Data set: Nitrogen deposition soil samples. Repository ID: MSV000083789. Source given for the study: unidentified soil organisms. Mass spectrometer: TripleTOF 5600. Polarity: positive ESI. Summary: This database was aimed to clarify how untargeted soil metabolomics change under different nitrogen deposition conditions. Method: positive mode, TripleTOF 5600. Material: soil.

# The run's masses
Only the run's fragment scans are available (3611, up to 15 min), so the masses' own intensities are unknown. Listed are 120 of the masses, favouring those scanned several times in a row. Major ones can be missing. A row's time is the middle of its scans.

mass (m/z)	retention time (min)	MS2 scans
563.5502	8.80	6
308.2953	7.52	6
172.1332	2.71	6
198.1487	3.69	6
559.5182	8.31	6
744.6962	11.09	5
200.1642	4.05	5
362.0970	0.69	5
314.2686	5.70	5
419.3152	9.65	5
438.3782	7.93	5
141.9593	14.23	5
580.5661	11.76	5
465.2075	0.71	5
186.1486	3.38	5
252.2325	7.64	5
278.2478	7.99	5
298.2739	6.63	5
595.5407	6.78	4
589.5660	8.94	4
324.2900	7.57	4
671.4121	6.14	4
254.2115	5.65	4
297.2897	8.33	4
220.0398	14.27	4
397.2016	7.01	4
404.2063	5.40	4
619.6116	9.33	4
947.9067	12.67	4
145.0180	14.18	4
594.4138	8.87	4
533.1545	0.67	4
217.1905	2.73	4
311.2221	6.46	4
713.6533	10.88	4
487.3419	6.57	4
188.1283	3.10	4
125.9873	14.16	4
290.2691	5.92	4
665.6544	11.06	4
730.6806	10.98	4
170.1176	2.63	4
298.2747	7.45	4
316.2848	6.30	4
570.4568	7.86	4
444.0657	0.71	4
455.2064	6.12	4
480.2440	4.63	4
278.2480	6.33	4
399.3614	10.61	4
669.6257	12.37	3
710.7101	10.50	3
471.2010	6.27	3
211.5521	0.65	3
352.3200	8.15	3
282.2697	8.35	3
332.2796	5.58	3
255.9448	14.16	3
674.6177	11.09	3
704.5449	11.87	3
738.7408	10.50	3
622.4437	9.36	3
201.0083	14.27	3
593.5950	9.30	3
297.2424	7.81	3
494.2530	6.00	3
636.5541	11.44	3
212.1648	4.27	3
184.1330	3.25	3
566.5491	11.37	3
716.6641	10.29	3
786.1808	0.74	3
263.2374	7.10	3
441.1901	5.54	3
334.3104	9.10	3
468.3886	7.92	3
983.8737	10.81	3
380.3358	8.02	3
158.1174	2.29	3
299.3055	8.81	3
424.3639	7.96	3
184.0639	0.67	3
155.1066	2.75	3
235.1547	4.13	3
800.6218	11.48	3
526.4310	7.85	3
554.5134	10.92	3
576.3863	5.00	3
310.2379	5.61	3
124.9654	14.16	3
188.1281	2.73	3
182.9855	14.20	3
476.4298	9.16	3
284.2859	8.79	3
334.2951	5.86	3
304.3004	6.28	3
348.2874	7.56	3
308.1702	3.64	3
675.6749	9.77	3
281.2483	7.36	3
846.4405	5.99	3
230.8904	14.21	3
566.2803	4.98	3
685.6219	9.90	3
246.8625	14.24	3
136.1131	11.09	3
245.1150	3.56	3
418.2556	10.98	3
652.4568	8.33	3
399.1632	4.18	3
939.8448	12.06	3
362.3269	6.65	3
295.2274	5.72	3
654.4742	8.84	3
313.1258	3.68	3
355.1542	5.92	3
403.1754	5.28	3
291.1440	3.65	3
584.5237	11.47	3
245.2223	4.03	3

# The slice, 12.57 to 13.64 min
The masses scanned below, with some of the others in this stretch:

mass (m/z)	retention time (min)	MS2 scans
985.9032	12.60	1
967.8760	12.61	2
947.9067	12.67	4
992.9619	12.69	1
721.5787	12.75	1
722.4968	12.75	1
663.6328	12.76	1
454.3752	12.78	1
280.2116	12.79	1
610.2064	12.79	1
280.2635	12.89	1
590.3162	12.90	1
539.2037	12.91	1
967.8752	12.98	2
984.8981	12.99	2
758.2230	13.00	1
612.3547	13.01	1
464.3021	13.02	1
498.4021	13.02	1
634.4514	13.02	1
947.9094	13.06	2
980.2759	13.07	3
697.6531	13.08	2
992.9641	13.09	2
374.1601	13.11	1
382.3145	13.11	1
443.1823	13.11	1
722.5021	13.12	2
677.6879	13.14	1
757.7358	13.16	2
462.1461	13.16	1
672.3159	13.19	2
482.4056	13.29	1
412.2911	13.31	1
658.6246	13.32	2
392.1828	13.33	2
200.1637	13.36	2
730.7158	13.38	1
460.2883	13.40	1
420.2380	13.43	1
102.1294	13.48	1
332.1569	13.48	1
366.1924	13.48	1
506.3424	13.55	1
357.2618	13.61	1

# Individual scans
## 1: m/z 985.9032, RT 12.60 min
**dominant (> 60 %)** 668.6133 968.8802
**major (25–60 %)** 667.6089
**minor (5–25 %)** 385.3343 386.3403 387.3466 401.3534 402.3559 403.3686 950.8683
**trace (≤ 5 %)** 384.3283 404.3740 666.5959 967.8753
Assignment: Mass differences fit NH3 to 968.8802, H2O + NH3 to 950.8683.

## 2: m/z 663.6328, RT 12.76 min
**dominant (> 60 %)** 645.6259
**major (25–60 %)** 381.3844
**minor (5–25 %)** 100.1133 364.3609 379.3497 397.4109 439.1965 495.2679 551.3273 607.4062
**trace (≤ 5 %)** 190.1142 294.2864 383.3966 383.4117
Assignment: C42H83N2O3+; most likely C42H82N2O3 as [M+H]+. No structure assigned. Confidence 0.73.
Fragment ions:
m/z 645.6259 C42H81N2O2+
m/z 381.3844 C24H49N2O+
m/z 364.3609 C24H46NO+
m/z 100.1133 C6H14N+
Chance of each structure:
CCCCCCC(O)CCCCCCCCCCC(=O)NCCCCCCNC(=O)CCCCCCCCCCC(O)CCCCCC as [M+H-H2O]+ 0.06
CCCCCCCCC=CCCCCCCCC(=O)NCCCCCCNC(=O)CCCCCCCCCCC(O)CCCCCC as [M+H]+ (in silico) 0.06
not listed 0.88

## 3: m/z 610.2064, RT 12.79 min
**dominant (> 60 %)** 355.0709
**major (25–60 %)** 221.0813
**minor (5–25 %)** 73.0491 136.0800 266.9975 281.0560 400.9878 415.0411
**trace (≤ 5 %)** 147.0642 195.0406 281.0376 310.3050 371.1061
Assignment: Reads as siloxane background ion. Confidence 0.95.

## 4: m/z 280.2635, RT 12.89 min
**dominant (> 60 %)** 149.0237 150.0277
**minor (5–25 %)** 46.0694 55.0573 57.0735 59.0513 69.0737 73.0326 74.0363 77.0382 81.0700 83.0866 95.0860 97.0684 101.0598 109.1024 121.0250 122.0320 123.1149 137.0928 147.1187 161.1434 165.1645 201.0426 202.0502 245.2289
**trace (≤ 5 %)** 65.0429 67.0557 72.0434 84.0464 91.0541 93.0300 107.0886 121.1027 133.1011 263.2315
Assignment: By mass alone: 165.1645 C12H21+, 109.1024 C8H13+, 95.0860 C7H11+, 83.0866 C6H11+.

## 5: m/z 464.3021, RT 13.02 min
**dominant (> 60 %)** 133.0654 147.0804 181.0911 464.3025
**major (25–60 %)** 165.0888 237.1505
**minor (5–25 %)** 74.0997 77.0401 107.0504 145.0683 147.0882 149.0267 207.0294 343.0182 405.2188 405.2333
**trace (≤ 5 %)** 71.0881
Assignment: Best ion formula, uncertain: C26H42NO6+. Confidence 0.81.
Fragment ions:
m/z 464.3025 C26H42NO6+ (precursor)
m/z 237.1505 C14H21O3+
m/z 207.0294 C10H7O5+
m/z 147.0804 C10H11O+
m/z 133.0654 C9H9O+
m/z 107.0504 C7H7O+
m/z 77.0401 C6H5+

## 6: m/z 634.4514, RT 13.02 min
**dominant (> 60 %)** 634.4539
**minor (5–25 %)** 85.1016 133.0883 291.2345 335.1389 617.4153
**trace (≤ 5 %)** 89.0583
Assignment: Best ion formula, uncertain: C33H64NO10+. A better scan would help confirm this. Confidence 0.72.
Fragment ions:
m/z 634.4539 C33H64NO10+ (precursor)
m/z 291.2345 C19H31O2+
m/z 89.0583 C4H9O2+
m/z 85.1016 C6H13+

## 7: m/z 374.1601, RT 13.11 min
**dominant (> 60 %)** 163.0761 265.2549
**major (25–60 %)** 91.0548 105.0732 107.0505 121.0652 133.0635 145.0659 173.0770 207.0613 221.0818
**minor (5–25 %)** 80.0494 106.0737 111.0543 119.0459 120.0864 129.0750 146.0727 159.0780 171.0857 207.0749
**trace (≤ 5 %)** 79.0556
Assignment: Best ion formula, uncertain: C20H24NO6+. A better scan would help confirm this. Confidence 0.78.
Fragment ions:
m/z 221.0818 C12H13O4+
m/z 163.0761 C10H11O2+
m/z 145.0659 C10H9O+
m/z 133.0635 C9H9O+
m/z 121.0652 C8H9O+
m/z 107.0505 C7H7O+
m/z 91.0548 C7H7+
m/z 80.0494 C5H6N+
m/z 79.0556 C6H7+

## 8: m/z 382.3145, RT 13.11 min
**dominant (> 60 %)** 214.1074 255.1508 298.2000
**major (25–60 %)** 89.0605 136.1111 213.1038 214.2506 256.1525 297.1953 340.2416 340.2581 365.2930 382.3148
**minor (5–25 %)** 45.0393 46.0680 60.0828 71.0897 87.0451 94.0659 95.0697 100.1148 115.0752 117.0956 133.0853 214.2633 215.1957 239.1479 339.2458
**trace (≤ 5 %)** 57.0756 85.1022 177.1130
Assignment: By mass alone: 94.0659 C6H8N+, 89.0605 C4H9O2+, 87.0451 C4H7O2+.

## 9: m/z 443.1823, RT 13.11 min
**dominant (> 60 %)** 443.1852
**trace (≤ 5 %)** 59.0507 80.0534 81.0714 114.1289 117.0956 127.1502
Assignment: By mass alone: 114.1289 C7H16N+, 81.0714 C6H9+, 59.0507 C3H7O+.

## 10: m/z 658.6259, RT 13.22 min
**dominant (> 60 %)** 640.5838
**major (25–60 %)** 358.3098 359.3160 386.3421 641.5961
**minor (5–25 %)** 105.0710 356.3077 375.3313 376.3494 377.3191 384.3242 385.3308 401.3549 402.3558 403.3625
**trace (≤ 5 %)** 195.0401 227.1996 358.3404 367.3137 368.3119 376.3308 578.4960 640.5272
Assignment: Mass differences fit NH3 to 641.5961. By mass alone: 105.0710 C8H9+.

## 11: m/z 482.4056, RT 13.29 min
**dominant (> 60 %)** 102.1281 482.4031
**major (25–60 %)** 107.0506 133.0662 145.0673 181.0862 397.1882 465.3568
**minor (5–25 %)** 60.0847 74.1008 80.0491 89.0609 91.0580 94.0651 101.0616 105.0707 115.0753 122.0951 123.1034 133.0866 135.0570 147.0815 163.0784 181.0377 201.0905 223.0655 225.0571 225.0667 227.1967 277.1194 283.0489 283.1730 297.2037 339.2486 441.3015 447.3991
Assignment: Best ion formula, uncertain: C25H56NO7+. The call may need more than this one scan. Confidence 0.65.
Fragment ions:
m/z 482.4031 C25H56NO7+ (precursor)
m/z 283.1730 C12H27O7+
m/z 181.0862 C10H13O3+
m/z 147.0815 C10H11O+
m/z 133.0662 C9H9O+
m/z 115.0753 C6H11O2+
m/z 107.0506 C7H7O+
m/z 105.0707 C8H9+
m/z 101.0616 C5H9O2+

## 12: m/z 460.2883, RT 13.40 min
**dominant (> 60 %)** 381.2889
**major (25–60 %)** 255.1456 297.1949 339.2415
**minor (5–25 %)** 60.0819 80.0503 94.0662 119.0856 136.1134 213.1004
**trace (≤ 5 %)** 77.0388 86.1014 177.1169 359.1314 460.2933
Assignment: By mass alone: 136.1134 C9H14N+, 94.0662 C6H8N+, 80.0503 C5H6N+, 60.0819 C3H10N+. Candidate ion formulas, none certain: C23H42NO8+, score 0.14.

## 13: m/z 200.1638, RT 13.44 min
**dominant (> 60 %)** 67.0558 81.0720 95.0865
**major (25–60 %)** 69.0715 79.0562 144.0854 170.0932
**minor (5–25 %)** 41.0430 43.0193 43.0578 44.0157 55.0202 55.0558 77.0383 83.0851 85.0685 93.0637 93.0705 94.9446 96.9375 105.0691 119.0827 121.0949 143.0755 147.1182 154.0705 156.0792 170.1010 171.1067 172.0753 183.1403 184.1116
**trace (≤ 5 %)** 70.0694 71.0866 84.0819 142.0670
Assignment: Best ion formula, uncertain: C11H22NO2+.

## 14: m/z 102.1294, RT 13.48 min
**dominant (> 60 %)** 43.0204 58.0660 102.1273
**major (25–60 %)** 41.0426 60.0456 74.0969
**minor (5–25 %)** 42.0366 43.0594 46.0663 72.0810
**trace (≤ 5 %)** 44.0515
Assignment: C6H16N+; most likely C6H15N as [M+H]+. No structure assigned. Some main peaks are unassigned, so the spectrum may be mixed.

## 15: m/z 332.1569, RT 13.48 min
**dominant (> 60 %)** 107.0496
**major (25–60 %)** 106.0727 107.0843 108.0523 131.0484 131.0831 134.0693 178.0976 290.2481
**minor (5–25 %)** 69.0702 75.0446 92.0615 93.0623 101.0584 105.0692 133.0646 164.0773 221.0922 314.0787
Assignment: By mass alone: 75.0446 C3H7O2+, 69.0702 C5H9+.

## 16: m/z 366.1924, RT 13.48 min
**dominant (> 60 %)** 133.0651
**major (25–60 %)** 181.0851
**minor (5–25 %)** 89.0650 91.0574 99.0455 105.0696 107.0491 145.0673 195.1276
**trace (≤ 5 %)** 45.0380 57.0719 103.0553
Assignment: Best ion formula, uncertain: C19H28NO6+. Another ion of the same compound would help confirm this. Confidence 0.65.
Fragment ions:
m/z 181.0851 C10H13O3+
m/z 133.0651 C9H9O+
m/z 107.0491 C7H7O+
m/z 105.0696 C8H9+
m/z 99.0455 C5H7O2+

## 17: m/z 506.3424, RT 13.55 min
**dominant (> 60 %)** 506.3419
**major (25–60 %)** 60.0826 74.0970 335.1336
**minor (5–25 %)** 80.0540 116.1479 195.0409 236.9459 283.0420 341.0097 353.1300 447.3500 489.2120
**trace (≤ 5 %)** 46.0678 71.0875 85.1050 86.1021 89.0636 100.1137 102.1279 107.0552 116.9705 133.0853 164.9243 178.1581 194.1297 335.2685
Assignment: By mass alone: 102.1279 C6H16N+, 74.0970 C4H12N+, 60.0826 C3H10N+.

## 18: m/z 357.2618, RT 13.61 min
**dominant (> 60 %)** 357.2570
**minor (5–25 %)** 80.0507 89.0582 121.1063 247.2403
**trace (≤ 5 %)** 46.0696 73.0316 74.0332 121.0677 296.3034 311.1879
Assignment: By mass alone: 89.0582 C4H9O2+, 80.0507 C5H6N+.

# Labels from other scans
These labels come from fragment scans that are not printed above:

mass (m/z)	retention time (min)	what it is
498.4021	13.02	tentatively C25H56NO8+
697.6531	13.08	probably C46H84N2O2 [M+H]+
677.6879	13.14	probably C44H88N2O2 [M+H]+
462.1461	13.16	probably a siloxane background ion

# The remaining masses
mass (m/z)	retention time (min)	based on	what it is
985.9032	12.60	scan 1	not assigned
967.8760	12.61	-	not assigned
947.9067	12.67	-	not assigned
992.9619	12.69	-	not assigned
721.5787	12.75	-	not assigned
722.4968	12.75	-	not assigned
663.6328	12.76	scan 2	probably C42H82N2O3 [M+H]+
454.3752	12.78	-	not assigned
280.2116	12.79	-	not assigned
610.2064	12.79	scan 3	probably a siloxane background ion
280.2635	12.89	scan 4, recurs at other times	not assigned (perhaps background, or a peak's tail)
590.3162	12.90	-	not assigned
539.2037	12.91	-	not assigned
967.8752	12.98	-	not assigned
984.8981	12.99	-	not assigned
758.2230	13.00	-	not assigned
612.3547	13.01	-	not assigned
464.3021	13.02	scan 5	tentatively C26H42NO6+
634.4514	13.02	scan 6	tentatively C33H64NO10+
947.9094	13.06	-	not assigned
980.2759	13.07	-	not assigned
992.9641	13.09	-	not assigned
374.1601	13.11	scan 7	tentatively C20H24NO6+
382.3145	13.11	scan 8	not assigned
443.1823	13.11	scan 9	not assigned
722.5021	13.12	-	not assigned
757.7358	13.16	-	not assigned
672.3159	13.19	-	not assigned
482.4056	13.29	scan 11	tentatively C25H56NO7+
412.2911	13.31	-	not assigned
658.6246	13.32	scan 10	not assigned
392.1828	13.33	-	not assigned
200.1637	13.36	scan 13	tentatively C11H22NO2+
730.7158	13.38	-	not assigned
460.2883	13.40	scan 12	not assigned
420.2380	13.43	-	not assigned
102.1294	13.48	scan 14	probably C6H15N [M+H]+ (the spectrum may be mixed)
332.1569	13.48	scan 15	not assigned
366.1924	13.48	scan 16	tentatively C19H28NO6+
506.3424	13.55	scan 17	not assigned
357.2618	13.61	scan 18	not assigned